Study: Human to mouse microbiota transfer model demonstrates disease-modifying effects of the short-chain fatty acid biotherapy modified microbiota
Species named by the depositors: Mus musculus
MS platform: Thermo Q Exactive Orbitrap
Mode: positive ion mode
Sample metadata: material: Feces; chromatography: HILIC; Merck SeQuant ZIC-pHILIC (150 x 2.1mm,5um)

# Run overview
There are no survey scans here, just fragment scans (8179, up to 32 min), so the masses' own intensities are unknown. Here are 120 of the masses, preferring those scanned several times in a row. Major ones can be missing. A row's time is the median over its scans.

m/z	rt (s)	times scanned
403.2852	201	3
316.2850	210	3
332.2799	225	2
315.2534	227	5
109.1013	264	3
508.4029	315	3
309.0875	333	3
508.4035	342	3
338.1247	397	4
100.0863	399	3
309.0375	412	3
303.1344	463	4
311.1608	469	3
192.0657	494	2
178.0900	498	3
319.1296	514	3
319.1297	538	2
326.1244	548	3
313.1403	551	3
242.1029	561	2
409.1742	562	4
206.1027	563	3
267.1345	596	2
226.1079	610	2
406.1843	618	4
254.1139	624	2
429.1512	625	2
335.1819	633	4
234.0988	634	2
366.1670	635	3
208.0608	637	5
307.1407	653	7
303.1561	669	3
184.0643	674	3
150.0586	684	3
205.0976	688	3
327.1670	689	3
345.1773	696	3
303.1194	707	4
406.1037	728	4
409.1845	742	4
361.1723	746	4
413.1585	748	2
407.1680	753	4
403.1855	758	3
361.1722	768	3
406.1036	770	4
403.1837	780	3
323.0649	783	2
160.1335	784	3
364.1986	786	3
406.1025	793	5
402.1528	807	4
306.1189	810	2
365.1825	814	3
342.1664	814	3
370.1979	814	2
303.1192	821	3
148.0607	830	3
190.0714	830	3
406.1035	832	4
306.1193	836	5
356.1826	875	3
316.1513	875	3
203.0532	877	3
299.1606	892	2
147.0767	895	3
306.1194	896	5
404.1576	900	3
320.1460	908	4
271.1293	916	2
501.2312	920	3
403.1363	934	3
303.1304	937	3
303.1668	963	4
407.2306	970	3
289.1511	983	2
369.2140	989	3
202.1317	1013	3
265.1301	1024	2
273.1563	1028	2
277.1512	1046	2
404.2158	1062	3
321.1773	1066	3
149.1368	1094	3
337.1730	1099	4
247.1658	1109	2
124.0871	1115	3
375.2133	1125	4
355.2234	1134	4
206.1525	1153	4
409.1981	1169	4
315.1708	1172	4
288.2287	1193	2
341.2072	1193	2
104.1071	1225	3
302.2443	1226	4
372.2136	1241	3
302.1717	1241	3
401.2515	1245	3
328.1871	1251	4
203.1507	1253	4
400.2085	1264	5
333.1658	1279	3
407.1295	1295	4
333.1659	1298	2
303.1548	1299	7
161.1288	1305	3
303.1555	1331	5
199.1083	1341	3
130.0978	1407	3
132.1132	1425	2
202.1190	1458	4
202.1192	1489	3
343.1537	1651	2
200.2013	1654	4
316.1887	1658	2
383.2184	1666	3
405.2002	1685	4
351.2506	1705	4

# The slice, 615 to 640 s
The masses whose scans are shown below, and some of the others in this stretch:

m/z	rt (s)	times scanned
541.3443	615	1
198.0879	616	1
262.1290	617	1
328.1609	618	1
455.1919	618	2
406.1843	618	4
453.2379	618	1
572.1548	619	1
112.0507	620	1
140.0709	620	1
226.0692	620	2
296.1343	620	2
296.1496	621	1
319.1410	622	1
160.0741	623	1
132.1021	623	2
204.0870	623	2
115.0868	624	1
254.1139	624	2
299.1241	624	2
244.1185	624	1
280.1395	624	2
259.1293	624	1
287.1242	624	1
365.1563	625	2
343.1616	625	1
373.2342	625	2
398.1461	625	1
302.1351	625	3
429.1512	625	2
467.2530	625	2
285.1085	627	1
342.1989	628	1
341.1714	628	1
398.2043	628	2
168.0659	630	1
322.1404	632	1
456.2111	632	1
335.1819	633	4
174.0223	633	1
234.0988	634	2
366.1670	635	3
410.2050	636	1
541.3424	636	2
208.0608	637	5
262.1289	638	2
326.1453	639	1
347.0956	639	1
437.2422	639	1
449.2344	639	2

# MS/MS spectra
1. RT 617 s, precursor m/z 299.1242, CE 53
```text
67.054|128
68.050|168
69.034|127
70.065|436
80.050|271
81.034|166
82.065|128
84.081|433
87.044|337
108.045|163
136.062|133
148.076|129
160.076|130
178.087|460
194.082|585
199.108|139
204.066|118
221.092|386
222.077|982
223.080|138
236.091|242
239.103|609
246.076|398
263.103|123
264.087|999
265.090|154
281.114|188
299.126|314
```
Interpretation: Peaks explained: 264.087 C13H14NO5+, 222.077 C11H12NO4+. Ion formula C13H19N2O6+; adduct and structure open. Estimated probability 0.94.

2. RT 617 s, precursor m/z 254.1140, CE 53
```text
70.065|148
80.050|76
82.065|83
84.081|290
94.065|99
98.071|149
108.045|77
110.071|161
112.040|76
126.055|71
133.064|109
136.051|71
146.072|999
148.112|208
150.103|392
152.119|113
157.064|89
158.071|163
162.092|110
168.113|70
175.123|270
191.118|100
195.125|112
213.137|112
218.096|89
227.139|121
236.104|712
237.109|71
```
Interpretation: Losses from the precursor: H2O to 236.104. Fragments with one fitting formula: 150.103 C8H12N3+, 148.112 C10H14N+, 146.072 C8H8N3+, 110.071 C5H8N3+, 84.081 C5H10N+. Commonly read as 110.071 (histidine immonium), 84.081 (lysine or pipecolate immonium), though other structures fit. No confident formula. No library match. The spectrum may be mixed.

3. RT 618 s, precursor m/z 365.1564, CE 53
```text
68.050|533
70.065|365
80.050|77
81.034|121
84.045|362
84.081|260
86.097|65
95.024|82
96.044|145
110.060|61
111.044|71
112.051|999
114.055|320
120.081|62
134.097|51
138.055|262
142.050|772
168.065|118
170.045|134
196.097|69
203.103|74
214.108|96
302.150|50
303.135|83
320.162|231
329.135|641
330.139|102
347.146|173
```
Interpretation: Losses from the precursor: H2O to 347.146, 2 H2O to 329.135. Fragments with one fitting formula: 142.050 C6H8NO3+, 112.051 C4H6N3O+, 84.045 C4H6NO+, 70.065 C4H8N+, 68.050 C4H6N+. Commonly read as 84.045 (glutamate or glutamine fragment), 70.065 (proline immonium), though other structures fit. No confident formula. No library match.

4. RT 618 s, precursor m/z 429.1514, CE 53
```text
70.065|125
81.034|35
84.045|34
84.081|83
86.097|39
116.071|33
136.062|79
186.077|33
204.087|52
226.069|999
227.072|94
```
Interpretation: Fragments with one fitting formula: 136.062 C5H6N5+, 84.081 C5H10N+, 70.065 C4H8N+. No confident formula. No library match.

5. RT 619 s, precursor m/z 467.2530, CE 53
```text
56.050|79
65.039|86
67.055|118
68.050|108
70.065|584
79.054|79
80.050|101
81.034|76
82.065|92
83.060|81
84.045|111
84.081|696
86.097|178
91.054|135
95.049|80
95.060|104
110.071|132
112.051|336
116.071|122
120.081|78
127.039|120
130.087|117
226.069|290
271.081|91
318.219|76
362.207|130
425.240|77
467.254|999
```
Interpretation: Fragments with one fitting formula: 112.051 C4H6N3O+, 91.054 C7H7+, 86.097 C5H12N+, 84.081 C5H10N+, 70.065 C4H8N+. Commonly read as 91.054 (benzyl or tropylium), 86.097 (leucine or isoleucine immonium), 84.081 (lysine or pipecolate immonium), though other structures fit. No confident formula. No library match.

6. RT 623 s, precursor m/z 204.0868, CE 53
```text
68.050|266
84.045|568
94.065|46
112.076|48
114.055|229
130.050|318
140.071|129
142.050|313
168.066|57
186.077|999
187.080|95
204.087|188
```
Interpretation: Losses from the precursor: H2O to 186.077, CH2O2 + H2O to 140.071. Peaks explained: 186.077 C8H12NO4+, 142.050 C6H8NO3+, 130.050 C5H8NO3+, 84.045 C4H6NO+. Tentatively 1-(2,3-dihydroxypropyl)-5-oxopyrrolidine-2-carboxylic acid, O=C(O)C1CCC(=O)N1CC(O)CO (C8H13NO5, [M+H]+). Estimated probability 0.51. Likely class: Carboxylic acids and derivatives.
Ranked candidates for C8H13NO5 [M+H]+:
- 1-(2,3-dihydroxypropyl)-5-oxopyrrolidine-2-carboxylic acid, O=C(O)C1CCC(=O)N1CC(O)CO: 0.51
- 3-hydroxy-2-(4-hydroxy-2-oxopyrrolidin-1-yl)butanoic acid, CC(O)C(C(=O)O)N1CC(O)CC1=O: 0.04
- O=C(O)CN1C(=O)CCC1C(O)CO (in silico): 0.03
- something else: 0.42

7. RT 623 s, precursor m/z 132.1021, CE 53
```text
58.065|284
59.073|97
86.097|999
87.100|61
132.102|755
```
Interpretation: Assigned product ions: 86.097 C5H12N+, 58.065 C3H8N+. Likely formula C6H13NO2 ([M+H]+, ion C6H14NO2+). Estimated probability 0.90.
Ranked candidates for C6H13NO2 [M+H]+:
- Alanine betaine, CC(C(=O)[O-])[N+](C)(C)C: 0.25
- Leucine, CC(C)CC(N)C(=O)O: 0.06
- Isoleucine, CCC(C)C(N)C(=O)O: 0.06
- something else: 0.63

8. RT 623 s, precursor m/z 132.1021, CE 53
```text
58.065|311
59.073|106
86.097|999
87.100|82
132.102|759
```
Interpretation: Assigned product ions: 86.097 C5H12N+, 58.065 C3H8N+. Likely formula C6H13NO2 ([M+H]+, ion C6H14NO2+). Estimated probability 0.90.
Ranked candidates for C6H13NO2 [M+H]+:
- Alanine betaine, CC(C(=O)[O-])[N+](C)(C)C: 0.25
- Leucine, CC(C)CC(N)C(=O)O: 0.06
- Isoleucine, CCC(C)C(N)C(=O)O: 0.06
- something else: 0.63

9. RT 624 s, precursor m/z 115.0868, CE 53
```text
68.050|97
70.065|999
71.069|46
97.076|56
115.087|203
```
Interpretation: Fragments: 70.065 C4H8N+, 68.050 C4H6N+. Ion formula C5H11N2O+; adduct and structure open. Estimated probability 1.00.

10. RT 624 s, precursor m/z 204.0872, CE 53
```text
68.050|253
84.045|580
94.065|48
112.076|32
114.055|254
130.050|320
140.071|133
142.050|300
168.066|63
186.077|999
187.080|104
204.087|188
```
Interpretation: Losses from the precursor: H2O to 186.077, CH2O2 + H2O to 140.071. Fragments: 186.077 C8H12NO4+, 130.050 C5H8NO3+, 84.045 C4H6NO+. Tentatively 1-(2,3-dihydroxypropyl)-5-oxopyrrolidine-2-carboxylic acid, O=C(O)C1CCC(=O)N1CC(O)CO (C8H13NO5, [M+H]+). Estimated probability 0.51. Likely class: Carboxylic acids and derivatives.
Ranked candidates for C8H13NO5 [M+H]+:
- 1-(2,3-dihydroxypropyl)-5-oxopyrrolidine-2-carboxylic acid, O=C(O)C1CCC(=O)N1CC(O)CO: 0.51
- 3-hydroxy-2-(4-hydroxy-2-oxopyrrolidin-1-yl)butanoic acid, CC(O)C(C(=O)O)N1CC(O)CC1=O: 0.04
- O=C(O)CN1C(=O)CCC1C(O)CO (in silico): 0.03
- something else: 0.42

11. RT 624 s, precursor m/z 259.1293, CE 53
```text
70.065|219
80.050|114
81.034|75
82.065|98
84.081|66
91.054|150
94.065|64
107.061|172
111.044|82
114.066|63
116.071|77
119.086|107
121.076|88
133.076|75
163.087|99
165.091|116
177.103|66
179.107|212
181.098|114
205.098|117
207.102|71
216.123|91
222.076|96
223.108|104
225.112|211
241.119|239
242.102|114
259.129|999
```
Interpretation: Likely formula C11H18N2O5 ([M+H]+, ion C11H19N2O5+). Estimated probability 0.84.

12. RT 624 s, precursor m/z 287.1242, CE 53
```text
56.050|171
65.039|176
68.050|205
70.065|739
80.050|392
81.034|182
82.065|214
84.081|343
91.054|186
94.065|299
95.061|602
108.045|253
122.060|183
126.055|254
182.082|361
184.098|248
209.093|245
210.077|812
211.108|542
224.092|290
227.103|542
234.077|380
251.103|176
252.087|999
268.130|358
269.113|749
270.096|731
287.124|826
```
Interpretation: Losses from the precursor: NH3 to 270.096, H2O to 269.113, H2O + NH3 to 252.087, C2H4O2 to 227.103. Ion formula probably C12H19N2O6+. Estimated probability 0.77.

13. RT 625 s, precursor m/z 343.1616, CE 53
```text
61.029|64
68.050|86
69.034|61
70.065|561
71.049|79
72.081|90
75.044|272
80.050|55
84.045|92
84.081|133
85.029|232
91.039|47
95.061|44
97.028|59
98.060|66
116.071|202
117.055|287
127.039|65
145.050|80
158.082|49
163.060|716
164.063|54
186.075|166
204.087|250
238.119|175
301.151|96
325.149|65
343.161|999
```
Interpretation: Ion formula probably C14H23N4O6+. Another ion of the same compound would help confirm this. Estimated probability 0.80.

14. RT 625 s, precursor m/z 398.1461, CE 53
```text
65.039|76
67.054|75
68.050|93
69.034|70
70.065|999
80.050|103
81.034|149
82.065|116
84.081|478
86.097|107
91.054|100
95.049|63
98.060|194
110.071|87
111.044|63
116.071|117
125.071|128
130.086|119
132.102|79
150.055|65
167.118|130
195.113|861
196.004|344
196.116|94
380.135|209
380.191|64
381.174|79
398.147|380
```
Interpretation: Fragments with one fitting formula: 167.118 C9H15N2O+, 98.060 C5H8NO+, 84.081 C5H10N+, 81.034 C5H5O+, 70.065 C4H8N+. Commonly read as 84.081 (lysine or pipecolate immonium), 70.065 (proline immonium), though other structures fit. Formula candidates: C19H20N5O5+, score 0.29. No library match. The spectrum may be mixed.

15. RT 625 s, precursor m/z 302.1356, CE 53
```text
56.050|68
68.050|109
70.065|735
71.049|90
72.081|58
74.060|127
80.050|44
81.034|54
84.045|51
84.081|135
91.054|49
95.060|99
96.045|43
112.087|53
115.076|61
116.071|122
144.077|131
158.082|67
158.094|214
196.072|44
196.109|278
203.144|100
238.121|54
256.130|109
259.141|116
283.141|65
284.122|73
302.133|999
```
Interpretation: Losses from the precursor: CH2O2 to 256.130. Formula candidates: C12H20N3O6+, score 0.88. The first would be C12H19N3O6 as [M+H]+. Assuming C12H20N3O6+: assigned ions: 196.109 C9H14N3O2+, 84.081 C5H10N+, 70.065 C4H8N+. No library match.

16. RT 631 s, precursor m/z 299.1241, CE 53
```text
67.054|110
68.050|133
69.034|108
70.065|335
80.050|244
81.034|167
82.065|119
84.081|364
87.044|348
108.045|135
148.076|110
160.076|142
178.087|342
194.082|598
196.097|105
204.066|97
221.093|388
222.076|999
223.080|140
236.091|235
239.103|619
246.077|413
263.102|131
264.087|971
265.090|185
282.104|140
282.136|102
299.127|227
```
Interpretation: Fragments: 264.087 C13H14NO5+, 246.077 C13H12NO4+, 239.103 C11H15N2O4+, 222.076 C11H12NO4+, 221.093 C11H13N2O3+, 194.082 C10H12NO3+. Ion formula C13H19N2O6+; adduct and structure open. Estimated probability 0.94.

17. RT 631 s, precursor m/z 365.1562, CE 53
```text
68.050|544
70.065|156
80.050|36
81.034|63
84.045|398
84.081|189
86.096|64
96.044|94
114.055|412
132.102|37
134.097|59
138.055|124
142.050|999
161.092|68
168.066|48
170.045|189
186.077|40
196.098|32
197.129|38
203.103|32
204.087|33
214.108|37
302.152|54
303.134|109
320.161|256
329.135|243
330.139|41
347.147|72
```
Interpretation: Losses from the precursor: 2 H2O to 329.135. Fragments with one fitting formula: 170.045 C7H8NO4+, 142.050 C6H8NO3+, 114.055 C5H8NO2+, 84.045 C4H6NO+, 68.050 C4H6N+. Commonly read as 84.045 (glutamate or glutamine fragment), though other structures fit. No confident formula. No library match.

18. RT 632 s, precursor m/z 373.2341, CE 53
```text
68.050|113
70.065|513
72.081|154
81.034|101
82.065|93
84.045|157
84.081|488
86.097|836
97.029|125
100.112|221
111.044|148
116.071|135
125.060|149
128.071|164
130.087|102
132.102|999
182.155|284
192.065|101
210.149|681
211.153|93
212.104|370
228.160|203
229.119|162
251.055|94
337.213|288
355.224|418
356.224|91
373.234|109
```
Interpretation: Ion formula C18H33N2O6+; adduct and structure open. Estimated probability 0.93. Likely class: Carboxylic acids and derivatives.

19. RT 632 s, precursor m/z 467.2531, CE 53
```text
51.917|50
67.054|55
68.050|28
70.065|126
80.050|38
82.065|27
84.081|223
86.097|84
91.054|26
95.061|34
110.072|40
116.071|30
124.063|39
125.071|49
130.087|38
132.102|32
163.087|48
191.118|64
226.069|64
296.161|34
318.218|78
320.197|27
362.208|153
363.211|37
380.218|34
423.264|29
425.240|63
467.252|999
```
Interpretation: Losses from the precursor: CO2 to 423.264. Fragments: 362.208 C19H28N3O4+, 84.081 C5H10N+. Ion formula probably C22H35N4O7+. Estimated probability 0.66.
Ranked candidates for C22H34N4O7 [M+H]+:
- CC(=O)NC(CCCCN=c1ccn(CCCCC(NC(C)=O)C(=O)O)c(C)c1O)C(=O)O: 0.11
- something else: 0.89

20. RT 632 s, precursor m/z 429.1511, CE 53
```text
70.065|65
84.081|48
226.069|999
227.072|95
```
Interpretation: Fragments with one fitting formula: 70.065 C4H8N+. No confident formula. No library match.

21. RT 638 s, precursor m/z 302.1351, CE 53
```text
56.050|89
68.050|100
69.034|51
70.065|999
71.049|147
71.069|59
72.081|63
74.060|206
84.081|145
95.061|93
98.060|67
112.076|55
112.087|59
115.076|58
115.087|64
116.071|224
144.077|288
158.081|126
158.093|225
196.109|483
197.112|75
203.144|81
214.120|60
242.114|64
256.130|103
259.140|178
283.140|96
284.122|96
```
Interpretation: Fragment formulas: 196.109 C9H14N3O2+, 70.065 C4H8N+. Likely formula C12H19N3O6 ([M+H]+, ion C12H20N3O6+). Estimated probability 0.77.

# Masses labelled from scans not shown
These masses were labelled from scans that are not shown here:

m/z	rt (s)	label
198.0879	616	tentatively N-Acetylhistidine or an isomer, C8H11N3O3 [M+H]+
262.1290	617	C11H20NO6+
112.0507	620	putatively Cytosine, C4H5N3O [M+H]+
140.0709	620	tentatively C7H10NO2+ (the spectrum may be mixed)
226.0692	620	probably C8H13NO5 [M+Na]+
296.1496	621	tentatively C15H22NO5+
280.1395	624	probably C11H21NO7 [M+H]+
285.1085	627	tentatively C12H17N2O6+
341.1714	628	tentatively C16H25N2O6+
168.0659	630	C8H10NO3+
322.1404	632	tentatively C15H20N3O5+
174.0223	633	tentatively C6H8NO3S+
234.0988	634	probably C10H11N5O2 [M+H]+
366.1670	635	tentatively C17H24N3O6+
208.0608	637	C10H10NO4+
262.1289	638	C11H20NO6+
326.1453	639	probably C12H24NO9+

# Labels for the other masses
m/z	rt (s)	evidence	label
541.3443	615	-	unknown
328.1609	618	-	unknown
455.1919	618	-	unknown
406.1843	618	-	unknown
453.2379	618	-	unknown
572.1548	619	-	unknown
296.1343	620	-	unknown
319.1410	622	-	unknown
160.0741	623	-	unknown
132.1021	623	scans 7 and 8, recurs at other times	probably C6H13NO2 [M+H]+ (perhaps background, or a peak's tail)
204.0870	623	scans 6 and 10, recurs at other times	tentatively 1-(2,3-dihydroxypropyl)-5-oxopyrrolidine-2-carboxylic acid, C8H13NO5 [M+H]+ (perhaps background, or a peak's tail)
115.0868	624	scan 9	C5H11N2O+
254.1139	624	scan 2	unknown
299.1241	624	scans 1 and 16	C13H19N2O6+
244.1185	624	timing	probably [M+H-2H2O]+ of the molecule that gives 280.1395 (C11H21NO7)
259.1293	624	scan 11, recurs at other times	probably C11H18N2O5 [M+H]+ (perhaps background, or a peak's tail)
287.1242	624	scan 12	tentatively C12H19N2O6+
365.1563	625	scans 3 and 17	unknown
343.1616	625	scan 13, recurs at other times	tentatively C14H23N4O6+ (perhaps background, or a peak's tail)
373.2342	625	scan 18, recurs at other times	C18H33N2O6+ (perhaps background, or a peak's tail)
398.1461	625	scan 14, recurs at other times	unknown (perhaps background, or a peak's tail)
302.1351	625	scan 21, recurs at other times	probably C12H19N3O6 [M+H]+ (perhaps background, or a peak's tail)
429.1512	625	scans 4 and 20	unknown
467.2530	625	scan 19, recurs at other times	tentatively C22H35N4O7+ (perhaps background, or a peak's tail)
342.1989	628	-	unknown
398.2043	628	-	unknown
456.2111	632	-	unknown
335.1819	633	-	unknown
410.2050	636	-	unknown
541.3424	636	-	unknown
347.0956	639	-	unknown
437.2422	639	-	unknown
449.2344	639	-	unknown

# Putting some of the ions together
- At 624 s, 2 masses probably come from one molecule, C11H21NO7: 280.1395 [M+H]+ and 244.1185 [M+H-2H2O]+.